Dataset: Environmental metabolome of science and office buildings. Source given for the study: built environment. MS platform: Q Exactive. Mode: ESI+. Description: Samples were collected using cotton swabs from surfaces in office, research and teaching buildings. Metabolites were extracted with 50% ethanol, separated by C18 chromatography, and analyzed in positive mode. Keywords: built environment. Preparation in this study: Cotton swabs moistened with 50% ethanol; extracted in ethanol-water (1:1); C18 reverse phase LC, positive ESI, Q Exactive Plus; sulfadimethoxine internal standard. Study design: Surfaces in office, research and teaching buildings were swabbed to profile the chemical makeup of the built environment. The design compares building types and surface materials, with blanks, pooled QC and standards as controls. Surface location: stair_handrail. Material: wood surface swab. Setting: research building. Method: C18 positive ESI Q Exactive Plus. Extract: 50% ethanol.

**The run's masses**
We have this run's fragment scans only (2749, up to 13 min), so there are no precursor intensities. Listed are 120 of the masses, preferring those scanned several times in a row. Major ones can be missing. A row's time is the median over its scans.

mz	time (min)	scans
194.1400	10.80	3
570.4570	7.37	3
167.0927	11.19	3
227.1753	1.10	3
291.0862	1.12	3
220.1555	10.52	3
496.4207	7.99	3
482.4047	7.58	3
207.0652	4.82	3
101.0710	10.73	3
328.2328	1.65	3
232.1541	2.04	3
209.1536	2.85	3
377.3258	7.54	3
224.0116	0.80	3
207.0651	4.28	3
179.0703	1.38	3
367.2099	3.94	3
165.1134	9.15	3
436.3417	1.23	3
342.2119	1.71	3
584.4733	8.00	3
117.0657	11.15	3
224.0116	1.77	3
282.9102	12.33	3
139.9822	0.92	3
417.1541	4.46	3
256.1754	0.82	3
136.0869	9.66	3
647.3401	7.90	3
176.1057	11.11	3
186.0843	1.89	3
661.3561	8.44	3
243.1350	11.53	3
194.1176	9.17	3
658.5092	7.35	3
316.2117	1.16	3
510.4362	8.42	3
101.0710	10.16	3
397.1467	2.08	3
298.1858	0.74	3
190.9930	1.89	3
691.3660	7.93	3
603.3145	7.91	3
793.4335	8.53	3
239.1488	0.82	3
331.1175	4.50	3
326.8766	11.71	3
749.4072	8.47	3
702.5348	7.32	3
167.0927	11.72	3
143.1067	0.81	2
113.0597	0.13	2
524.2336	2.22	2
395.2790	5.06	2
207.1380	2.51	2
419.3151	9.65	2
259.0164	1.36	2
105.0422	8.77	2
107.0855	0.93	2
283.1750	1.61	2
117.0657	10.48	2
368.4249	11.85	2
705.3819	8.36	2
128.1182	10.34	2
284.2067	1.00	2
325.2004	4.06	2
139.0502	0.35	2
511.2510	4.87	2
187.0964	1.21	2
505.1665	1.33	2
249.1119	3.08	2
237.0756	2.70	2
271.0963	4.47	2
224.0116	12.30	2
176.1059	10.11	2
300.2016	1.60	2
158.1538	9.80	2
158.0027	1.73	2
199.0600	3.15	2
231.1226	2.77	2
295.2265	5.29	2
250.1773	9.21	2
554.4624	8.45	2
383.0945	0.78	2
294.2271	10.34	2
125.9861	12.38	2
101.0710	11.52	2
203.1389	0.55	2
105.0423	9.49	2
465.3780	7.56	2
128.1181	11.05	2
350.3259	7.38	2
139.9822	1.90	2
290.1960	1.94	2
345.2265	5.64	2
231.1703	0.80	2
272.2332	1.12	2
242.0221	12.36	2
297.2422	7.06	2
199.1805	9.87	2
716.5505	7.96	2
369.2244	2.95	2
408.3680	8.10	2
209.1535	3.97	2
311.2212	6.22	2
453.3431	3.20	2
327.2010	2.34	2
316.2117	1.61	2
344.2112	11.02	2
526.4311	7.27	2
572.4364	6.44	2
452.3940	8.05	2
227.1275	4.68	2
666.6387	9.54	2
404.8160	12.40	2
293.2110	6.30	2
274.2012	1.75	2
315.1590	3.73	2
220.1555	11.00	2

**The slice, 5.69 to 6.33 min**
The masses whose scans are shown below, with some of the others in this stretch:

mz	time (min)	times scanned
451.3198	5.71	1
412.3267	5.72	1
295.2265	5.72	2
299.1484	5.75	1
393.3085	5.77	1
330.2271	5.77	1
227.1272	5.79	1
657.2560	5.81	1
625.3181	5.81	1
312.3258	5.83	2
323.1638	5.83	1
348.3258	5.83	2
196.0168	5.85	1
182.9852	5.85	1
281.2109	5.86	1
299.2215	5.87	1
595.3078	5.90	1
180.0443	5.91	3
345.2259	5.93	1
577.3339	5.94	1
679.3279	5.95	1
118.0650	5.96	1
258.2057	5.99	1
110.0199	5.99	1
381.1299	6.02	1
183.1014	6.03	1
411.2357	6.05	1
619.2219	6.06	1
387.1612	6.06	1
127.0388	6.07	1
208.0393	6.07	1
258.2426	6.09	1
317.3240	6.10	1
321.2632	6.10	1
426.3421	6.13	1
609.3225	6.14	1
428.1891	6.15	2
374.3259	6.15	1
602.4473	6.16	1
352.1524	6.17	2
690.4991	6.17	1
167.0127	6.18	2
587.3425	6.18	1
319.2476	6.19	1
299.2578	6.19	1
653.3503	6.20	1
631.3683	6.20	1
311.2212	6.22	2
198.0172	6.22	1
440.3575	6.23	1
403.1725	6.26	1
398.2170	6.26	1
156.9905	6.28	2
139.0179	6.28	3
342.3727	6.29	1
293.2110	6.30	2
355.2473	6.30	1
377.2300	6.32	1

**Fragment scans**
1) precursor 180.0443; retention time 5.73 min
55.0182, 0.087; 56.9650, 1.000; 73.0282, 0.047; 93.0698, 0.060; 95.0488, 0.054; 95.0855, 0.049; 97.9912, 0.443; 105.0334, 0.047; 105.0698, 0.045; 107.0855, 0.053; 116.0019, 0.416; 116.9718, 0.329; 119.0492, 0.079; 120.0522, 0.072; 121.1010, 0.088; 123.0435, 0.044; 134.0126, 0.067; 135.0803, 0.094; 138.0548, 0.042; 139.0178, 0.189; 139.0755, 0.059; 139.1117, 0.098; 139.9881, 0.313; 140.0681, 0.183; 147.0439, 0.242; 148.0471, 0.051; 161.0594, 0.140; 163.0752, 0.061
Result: By mass alone: 55.0182 C3H3O+.

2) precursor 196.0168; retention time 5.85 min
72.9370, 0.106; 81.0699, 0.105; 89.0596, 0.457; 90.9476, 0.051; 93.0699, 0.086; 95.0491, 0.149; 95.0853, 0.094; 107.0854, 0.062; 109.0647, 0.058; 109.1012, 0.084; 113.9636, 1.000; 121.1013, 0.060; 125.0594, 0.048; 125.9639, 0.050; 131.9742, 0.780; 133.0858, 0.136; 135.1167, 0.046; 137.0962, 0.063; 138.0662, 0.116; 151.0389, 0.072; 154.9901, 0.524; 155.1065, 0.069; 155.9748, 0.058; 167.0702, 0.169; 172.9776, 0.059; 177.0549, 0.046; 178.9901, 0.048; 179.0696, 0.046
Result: Likely iron adduct ion: FeC6H10N3O+. (p = 0.73)

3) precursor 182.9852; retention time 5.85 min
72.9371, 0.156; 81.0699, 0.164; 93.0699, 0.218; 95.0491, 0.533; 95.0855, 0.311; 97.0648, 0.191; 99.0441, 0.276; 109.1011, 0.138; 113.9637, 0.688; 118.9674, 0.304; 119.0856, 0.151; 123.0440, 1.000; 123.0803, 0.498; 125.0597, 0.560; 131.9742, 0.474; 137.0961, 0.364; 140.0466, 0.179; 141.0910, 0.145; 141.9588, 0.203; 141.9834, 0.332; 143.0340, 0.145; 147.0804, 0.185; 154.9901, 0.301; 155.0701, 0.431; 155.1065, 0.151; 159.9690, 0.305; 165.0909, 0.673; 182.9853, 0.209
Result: Likely iron adduct ion: FeC5H7N2O2+. A better scan would help confirm this. (p = 0.92)

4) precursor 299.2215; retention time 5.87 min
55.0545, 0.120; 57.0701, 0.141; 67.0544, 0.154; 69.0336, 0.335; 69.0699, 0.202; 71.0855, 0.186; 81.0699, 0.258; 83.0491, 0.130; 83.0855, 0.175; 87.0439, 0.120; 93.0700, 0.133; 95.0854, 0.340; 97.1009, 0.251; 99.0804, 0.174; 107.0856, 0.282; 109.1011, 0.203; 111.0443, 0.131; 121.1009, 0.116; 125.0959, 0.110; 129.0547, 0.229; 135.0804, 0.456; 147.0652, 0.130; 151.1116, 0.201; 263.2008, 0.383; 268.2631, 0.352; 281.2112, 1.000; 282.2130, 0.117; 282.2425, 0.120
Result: Ion C17H31O4+, likely [M+H]+ of C17H30O4; structure open. (p = 0.79).
Peaks:
  55.0545 = C4H7+
  57.0701 = C4H9+
  67.0544 = C5H7+
  69.0336 = C4H5O+
  69.0699 = C5H9+
  71.0855 = C5H11+
  81.0699 = C6H9+
  83.0491 = C5H7O+
  83.0855 = C6H11+
  87.0439 = C4H7O2+
  93.0700 = C7H9+
  95.0854 = C7H11+
  97.1009 = C7H13+
  99.0804 = C6H11O+
  107.0856 = C8H11+ (loss of C9H20O4)
  109.1011 = C8H13+ (loss of C9H18O4)
  111.0443 = C6H7O2+ (loss of C11H24O2)
  121.1009 = C9H13+ (loss of C8H18O4)
  125.0959 = C8H13O+ (loss of C9H18O3)
  129.0547 = C6H9O3+ (loss of C11H22O)
  135.0804 = C9H11O+
  147.0652 = C6H11O4+ (loss of C11H20)
  151.1116 = C10H15O+ (loss of C7H16O3)
  263.2008 = C17H27O2+ (loss of 2 H2O)
  281.2112 = C17H29O3+ (loss of H2O)

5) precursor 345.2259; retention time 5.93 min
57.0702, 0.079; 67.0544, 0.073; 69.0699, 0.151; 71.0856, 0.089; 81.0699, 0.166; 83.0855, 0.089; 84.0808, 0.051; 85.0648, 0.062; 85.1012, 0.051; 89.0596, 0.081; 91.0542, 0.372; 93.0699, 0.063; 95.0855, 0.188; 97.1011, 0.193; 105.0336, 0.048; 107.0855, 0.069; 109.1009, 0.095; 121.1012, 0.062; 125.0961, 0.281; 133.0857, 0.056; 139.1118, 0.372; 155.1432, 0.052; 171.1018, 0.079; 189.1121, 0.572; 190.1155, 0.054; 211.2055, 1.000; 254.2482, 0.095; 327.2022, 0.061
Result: Ion C18H33O6+, likely [M+H]+ of C18H32O6; structure open. A better scan would help confirm this. (p = 0.73).
Peaks:
  57.0702 = C4H9+
  67.0544 = C5H7+
  69.0699 = C5H9+
  71.0856 = C5H11+
  81.0699 = C6H9+
  83.0855 = C6H11+
  85.0648 = C5H9O+
  85.1012 = C6H13+
  89.0596 = C4H9O2+
  91.0542 = C7H7+
  93.0699 = C7H9+
  95.0855 = C7H11+
  97.1011 = C7H13+
  105.0336 = C7H5O+
  107.0855 = C8H11+
  109.1009 = C8H13+
  121.1012 = C9H13+
  125.0961 = C8H13O+
  133.0857 = C6H13O3+
  139.1118 = C9H15O+
  155.1432 = C10H19O+ (loss of C8H14O5)
  171.1018 = C9H15O3+ (loss of C9H18O3)
  189.1121 = C9H17O4+ (loss of C9H16O2)
  211.2055 = C14H27O+ (loss of C4H6O5)

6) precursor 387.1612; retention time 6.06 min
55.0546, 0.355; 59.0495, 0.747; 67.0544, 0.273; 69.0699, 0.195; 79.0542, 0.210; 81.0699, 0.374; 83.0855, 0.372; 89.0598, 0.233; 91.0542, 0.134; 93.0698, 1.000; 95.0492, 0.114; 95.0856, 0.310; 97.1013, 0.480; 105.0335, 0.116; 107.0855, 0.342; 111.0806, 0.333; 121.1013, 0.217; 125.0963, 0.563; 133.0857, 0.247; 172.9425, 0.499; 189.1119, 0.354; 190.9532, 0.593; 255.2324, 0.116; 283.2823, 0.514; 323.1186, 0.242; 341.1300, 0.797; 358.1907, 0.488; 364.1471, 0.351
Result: By mass alone: 133.0857 C6H13O3+, 125.0963 C8H13O+, 121.1013 C9H13+, 111.0806 C7H11O+, 107.0855 C8H11+, 97.1013 C7H13+, 95.0856 C7H11+, 95.0492 C6H7O+, 93.0698 C7H9+, 91.0542 C7H7+, 89.0598 C4H9O2+, 83.0855 C6H11+, 81.0699 C6H9+, 79.0542 C6H7+, 69.0699 C5H9+, 67.0544 C5H7+, 59.0495 C3H7O+, 55.0546 C4H7+.

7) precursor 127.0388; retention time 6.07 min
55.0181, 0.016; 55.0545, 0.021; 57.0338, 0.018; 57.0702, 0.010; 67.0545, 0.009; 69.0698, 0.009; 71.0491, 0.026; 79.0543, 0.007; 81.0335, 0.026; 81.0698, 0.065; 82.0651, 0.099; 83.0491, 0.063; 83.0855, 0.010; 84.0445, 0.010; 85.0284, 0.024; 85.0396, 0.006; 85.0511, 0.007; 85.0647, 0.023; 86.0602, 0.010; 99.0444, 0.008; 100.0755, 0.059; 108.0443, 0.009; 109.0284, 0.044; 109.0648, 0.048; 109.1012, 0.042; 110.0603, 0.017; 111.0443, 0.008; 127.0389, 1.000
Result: Composition C6H7O3+; not identified further.

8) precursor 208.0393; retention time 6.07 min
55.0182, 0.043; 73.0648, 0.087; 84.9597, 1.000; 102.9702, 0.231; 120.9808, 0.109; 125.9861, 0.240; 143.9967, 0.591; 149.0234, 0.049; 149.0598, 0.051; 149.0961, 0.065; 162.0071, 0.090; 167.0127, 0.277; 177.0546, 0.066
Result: Likely calcium adduct ion: CaC7H10N3O2+. (p = 0.63)

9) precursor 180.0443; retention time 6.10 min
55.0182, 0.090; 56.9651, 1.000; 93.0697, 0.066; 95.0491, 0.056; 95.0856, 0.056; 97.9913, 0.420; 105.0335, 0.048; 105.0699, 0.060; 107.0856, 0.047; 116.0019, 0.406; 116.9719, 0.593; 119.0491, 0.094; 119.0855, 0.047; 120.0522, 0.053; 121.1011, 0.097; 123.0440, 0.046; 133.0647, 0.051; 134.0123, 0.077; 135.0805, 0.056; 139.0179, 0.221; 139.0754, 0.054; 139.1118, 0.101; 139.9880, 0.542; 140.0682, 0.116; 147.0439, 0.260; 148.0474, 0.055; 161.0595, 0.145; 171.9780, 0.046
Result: By mass alone: 105.0699 C8H9+, 55.0182 C3H3O+.

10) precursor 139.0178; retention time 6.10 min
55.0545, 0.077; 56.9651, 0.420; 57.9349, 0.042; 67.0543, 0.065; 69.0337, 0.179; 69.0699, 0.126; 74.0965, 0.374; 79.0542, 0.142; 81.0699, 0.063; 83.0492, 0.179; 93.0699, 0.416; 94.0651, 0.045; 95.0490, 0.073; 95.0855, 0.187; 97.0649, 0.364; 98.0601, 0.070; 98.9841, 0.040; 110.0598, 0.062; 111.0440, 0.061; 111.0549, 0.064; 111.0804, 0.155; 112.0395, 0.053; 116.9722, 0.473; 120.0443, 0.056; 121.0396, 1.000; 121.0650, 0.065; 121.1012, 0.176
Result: By mass alone: 55.0545 C4H7+.

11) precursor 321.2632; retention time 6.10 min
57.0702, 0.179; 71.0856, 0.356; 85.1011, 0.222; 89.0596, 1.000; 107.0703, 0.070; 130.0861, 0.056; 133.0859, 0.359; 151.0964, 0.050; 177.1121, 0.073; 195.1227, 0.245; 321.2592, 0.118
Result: Ion C17H37O5+, likely [M+H]+ of C17H36O5; structure open. (p = 0.97).
Peaks:
  57.0702 = C4H9+
  71.0856 = C5H11+
  85.1011 = C6H13+
  107.0703 = C4H11O3+
  151.0964 = C6H15O4+ (loss of C11H22O)
  195.1227 = C8H19O5+ (loss of C9H18)

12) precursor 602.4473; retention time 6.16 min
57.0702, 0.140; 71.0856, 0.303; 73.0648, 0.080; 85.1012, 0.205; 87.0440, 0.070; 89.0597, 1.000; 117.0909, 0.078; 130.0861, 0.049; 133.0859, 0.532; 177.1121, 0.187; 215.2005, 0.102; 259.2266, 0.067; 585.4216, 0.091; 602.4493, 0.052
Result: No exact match. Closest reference: Polidocanol, CCCCCCCCCCCCOCCOCCOCCOCCOCCOCCOCCOCCOCCO ([M+NH4]+ 600.4681), shifted by +1.9793 (+O -CH2). (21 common, 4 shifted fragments) Ion C29H64NO11+, neutral C29H60O11. The scaffold is a hypothesis.
Peaks:
  57.0702 = C4H9+
  71.0856 = C5H11+
  73.0648 = C4H9O+
  85.1012 = C6H13+
  87.0440 = C4H7O2+
  89.0597 = C4H9O2+
  117.0909 = C6H13O2+
  133.0859 = C6H13O3+
  177.1121 = C8H17O4+
  215.2005 = C13H27O2+
  259.2266 = C15H31O3+
  585.4216 = C29H61O11+ (loss of NH3)
  602.4493 = C29H64NO11+ (precursor)

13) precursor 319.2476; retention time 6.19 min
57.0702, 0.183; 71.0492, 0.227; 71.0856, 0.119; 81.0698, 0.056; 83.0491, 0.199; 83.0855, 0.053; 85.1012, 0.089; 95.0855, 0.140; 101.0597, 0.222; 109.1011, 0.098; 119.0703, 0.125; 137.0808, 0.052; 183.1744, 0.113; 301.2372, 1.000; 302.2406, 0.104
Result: Ion C17H35O5+, likely [M+H]+ of C17H34O5; structure open. (p = 1.00). Likely class: Fatty Acyls.
Peaks:
  57.0702 = C4H9+
  71.0492 = C4H7O+
  71.0856 = C5H11+
  81.0698 = C6H9+
  83.0491 = C5H7O+
  83.0855 = C6H11+
  85.1012 = C6H13+
  95.0855 = C7H11+
  101.0597 = C5H9O2+
  109.1011 = C8H13+
  119.0703 = C5H11O3+
  137.0808 = C5H13O4+ (loss of C12H22O)
  183.1744 = C12H23O+ (loss of C5H12O4)
  301.2372 = C17H33O4+ (loss of H2O)
Possible structures for C17H34O5 [M+H]+ (probability):
  33% [3-hydroxy-2,2-bis(hydroxymethyl)propyl] dodecanoate, CCCCCCCCCCCC(=O)OCC(CO)(CO)CO
  67% other

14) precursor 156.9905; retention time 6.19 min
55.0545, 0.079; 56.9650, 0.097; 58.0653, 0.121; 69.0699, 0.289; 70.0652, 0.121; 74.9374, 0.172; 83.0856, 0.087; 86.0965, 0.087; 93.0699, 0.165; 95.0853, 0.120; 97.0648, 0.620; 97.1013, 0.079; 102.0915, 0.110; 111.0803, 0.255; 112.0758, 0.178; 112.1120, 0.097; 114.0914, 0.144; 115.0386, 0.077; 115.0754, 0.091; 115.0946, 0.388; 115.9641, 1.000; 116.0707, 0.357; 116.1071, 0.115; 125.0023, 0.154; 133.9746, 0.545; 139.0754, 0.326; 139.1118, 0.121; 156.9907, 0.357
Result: Unknown.

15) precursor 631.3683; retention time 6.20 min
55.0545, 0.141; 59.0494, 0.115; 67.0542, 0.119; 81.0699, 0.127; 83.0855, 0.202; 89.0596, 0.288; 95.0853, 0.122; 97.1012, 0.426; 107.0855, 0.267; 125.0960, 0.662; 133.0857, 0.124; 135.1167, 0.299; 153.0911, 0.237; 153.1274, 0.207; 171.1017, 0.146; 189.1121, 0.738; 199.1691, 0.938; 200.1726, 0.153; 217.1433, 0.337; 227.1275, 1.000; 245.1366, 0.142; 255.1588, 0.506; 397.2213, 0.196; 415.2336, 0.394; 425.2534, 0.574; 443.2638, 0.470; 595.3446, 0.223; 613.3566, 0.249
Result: Composition C32H55O12+; not identified further. (p = 0.99). Likely class: Glycerolipids.
Peaks:
  55.0545 = C4H7+
  59.0494 = C3H7O+
  67.0542 = C5H7+
  81.0699 = C6H9+
  83.0855 = C6H11+
  89.0596 = C4H9O2+
  95.0853 = C7H11+
  97.1012 = C7H13+
  107.0855 = C8H11+
  125.0960 = C8H13O+
  133.0857 = C6H13O3+
  135.1167 = C10H15+
  153.0911 = C9H13O2+
  153.1274 = C10H17O+
  171.1017 = C9H15O3+
  189.1121 = C9H17O4+
  199.1691 = C12H23O2+
  217.1433 = C11H21O4+
  227.1275 = C12H19O4+
  255.1588 = C14H23O4+
  397.2213 = C21H33O7+
  415.2336 = C21H35O8+
  425.2534 = C23H37O7+
  443.2638 = C23H39O8+ (loss of C9H16O4)
  613.3566 = C32H53O11+ (loss of H2O)

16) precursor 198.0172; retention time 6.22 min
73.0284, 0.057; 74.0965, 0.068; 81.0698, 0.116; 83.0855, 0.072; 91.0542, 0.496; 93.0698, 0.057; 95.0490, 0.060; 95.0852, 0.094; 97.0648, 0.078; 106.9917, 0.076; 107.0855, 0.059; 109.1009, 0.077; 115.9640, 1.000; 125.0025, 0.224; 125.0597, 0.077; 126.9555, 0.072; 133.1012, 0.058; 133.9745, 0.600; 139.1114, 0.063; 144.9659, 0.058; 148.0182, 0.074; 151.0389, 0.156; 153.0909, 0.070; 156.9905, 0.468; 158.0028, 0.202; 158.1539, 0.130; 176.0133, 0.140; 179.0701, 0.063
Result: By mass alone: 73.0284 C3H5O2+.

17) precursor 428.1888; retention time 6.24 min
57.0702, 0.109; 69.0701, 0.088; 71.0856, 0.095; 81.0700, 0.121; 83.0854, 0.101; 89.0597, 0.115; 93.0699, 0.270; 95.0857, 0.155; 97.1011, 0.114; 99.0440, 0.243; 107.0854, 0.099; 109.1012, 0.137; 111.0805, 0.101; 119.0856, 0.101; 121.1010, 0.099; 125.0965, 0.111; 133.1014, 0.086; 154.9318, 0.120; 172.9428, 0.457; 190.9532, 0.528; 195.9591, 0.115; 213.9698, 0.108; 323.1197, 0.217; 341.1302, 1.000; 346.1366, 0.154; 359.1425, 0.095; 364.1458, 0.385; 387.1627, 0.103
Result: By mass alone: 133.1014 C10H13+, 125.0965 C8H13O+, 121.1010 C9H13+, 119.0856 C9H11+, 111.0805 C7H11O+, 109.1012 C8H13+, 107.0854 C8H11+, 99.0440 C5H7O2+, 97.1011 C7H13+, 95.0857 C7H11+, 93.0699 C7H9+, 89.0597 C4H9O2+, 83.0854 C6H11+, 81.0700 C6H9+, 71.0856 C5H11+, 69.0701 C5H9+, 57.0702 C4H9+.

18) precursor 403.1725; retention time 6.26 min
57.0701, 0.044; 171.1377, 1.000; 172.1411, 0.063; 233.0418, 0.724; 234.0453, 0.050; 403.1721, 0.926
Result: Ion C20H28NaO7+, likely [M+Na]+ of C20H28O7; structure open. This ion alone may not settle the call. (p = 0.92).
Peaks:
  57.0701 = C4H9+
  171.1377 = C10H19O2+
  233.0418 = C10H10NaO5+ (loss of C10H18O2)
  403.1721 = C20H28NaO7+ (precursor)

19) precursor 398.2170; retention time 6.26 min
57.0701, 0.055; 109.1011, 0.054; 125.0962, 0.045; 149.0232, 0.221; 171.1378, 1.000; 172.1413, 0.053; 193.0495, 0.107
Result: Elutes with scan 18, and the two masses fit one molecule, C20H28O7, as [M+Na]+ there and [M+NH4]+ here. So this ion is probably C20H32NO7+.
Peaks:
  57.0701 = C4H9+
  109.1011 = C8H13+
  125.0962 = C8H13O+
  149.0232 = C8H5O3+
  171.1378 = C10H19O2+
  193.0495 = C10H9O4+

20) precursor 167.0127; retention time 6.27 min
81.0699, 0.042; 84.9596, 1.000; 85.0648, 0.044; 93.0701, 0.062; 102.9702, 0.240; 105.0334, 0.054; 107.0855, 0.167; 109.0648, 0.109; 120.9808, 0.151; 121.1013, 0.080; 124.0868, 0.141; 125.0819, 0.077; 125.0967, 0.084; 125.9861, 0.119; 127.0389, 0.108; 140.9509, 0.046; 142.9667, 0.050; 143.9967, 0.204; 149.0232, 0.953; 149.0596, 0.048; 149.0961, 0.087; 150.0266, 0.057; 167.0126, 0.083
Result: Reads as inorganic or metal-containing ion. A better scan would help confirm this. (p = 0.78)

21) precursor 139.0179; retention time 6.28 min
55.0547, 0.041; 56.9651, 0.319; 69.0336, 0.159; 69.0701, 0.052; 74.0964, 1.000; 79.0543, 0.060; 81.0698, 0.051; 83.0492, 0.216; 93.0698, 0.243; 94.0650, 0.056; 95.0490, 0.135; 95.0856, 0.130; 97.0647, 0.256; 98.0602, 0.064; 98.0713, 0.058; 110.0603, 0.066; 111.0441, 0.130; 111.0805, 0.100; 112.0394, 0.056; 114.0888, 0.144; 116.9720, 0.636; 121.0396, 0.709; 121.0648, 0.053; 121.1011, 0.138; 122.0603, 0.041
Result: Unassigned.

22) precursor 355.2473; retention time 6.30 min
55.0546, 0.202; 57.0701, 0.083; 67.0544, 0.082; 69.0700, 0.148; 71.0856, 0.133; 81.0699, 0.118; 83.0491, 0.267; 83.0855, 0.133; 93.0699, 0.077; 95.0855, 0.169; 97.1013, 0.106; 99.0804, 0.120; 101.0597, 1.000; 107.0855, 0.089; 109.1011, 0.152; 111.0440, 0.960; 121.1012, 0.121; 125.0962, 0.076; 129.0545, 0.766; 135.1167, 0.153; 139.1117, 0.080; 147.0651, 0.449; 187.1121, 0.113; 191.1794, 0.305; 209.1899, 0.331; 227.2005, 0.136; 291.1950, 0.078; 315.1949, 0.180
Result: Composition C20H35O5+; not identified further. (p = 0.98).
Peaks:
  55.0546 = C4H7+
  57.0701 = C4H9+
  67.0544 = C5H7+
  69.0700 = C5H9+
  71.0856 = C5H11+
  81.0699 = C6H9+
  83.0491 = C5H7O+
  83.0855 = C6H11+
  93.0699 = C7H9+
  95.0855 = C7H11+
  97.1013 = C7H13+
  99.0804 = C6H11O+
  101.0597 = C5H9O2+
  107.0855 = C8H11+
  109.1011 = C8H13+
  111.0440 = C6H7O2+
  121.1012 = C9H13+
  125.0962 = C8H13O+
  129.0545 = C6H9O3+
  135.1167 = C10H15+
  139.1117 = C9H15O+
  147.0651 = C6H11O4+
  187.1121 = C13H15O+
  191.1794 = C14H23+ (loss of C6H12O5)
  209.1899 = C14H25O+ (loss of C6H10O4)
  227.2005 = C14H27O2+ (loss of C6H8O3)
  291.1950 = C18H27O3+

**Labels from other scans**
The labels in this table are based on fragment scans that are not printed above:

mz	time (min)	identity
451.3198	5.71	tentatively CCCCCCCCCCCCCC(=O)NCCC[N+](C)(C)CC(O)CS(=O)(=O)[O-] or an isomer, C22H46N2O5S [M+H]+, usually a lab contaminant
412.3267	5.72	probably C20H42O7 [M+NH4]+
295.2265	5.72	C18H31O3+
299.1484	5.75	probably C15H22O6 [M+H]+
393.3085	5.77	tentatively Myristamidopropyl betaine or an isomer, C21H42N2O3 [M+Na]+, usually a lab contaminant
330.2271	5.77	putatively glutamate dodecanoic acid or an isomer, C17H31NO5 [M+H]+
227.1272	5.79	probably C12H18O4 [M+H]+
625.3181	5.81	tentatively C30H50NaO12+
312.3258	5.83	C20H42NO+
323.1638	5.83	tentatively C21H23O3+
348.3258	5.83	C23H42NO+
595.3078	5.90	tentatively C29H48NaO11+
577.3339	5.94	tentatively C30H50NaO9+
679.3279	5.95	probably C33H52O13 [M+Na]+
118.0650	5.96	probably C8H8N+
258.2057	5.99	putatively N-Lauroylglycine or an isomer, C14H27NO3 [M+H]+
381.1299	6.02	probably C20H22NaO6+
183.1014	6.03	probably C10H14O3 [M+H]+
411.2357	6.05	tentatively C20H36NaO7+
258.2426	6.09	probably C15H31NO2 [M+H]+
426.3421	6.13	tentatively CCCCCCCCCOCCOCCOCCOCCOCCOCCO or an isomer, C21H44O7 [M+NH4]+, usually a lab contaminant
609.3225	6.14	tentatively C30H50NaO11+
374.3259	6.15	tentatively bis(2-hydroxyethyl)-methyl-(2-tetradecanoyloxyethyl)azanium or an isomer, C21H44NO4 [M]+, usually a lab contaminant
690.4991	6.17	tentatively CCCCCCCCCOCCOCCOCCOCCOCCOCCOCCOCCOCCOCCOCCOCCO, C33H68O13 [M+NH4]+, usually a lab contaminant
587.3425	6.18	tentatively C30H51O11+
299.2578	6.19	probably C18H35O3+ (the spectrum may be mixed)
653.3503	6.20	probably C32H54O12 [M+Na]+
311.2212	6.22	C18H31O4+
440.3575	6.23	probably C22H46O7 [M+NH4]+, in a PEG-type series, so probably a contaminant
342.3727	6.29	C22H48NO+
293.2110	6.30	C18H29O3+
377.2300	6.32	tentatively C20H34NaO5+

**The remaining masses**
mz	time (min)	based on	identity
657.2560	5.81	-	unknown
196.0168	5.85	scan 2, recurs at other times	probably an iron adduct ion (perhaps background, or a peak's tail)
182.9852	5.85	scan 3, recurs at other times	probably an iron adduct ion (perhaps background, or a peak's tail)
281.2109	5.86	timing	probably [M+H-H2O]+ of the molecule that gives 299.2215 (C17H30O4)
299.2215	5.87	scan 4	probably C17H30O4 [M+H]+
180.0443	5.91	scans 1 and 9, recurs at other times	unknown (perhaps background, or a peak's tail)
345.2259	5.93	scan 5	probably C18H32O6 [M+H]+
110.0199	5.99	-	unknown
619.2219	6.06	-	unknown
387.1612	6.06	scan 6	unknown
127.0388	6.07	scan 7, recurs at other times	probably C6H7O3+ (perhaps background, or a peak's tail)
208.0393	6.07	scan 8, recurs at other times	probably a calcium adduct ion (perhaps background, or a peak's tail)
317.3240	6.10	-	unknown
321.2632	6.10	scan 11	probably C17H36O5 [M+H]+
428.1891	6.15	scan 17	unknown
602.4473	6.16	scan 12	probably C29H60O11 [M+NH4]+, in a PEG-type series, so probably a contaminant
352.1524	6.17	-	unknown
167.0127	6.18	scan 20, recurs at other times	probably an inorganic or metal-containing ion (perhaps background, or a peak's tail)
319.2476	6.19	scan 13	probably C17H34O5 [M+H]+
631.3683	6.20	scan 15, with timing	probably [M+H]+ of the molecule that gives 653.3503 (C32H54O12)
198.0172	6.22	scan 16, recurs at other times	unknown (perhaps background, or a peak's tail)
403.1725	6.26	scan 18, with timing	probably [M+Na]+ of the molecule that gives 398.2170 (C20H28O7)
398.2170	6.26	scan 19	probably C20H28O7 [M+NH4]+
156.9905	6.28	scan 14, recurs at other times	unknown (perhaps background, or a peak's tail)
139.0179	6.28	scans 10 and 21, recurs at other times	unknown (perhaps background, or a peak's tail)
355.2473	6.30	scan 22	C20H35O5+

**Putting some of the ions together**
- At 5.87 min, 2 masses probably come from one molecule, C17H30O4: 299.2215 [M+H]+ and 281.2109 [M+H-H2O]+.
- At 6.20 min, 2 masses probably come from one molecule, C32H54O12: 653.3503 [M+Na]+ and 631.3683 [M+H]+.
- At 6.26 min, 2 masses probably come from one molecule, C20H28O7: 398.2170 [M+NH4]+ and 403.1725 [M+Na]+.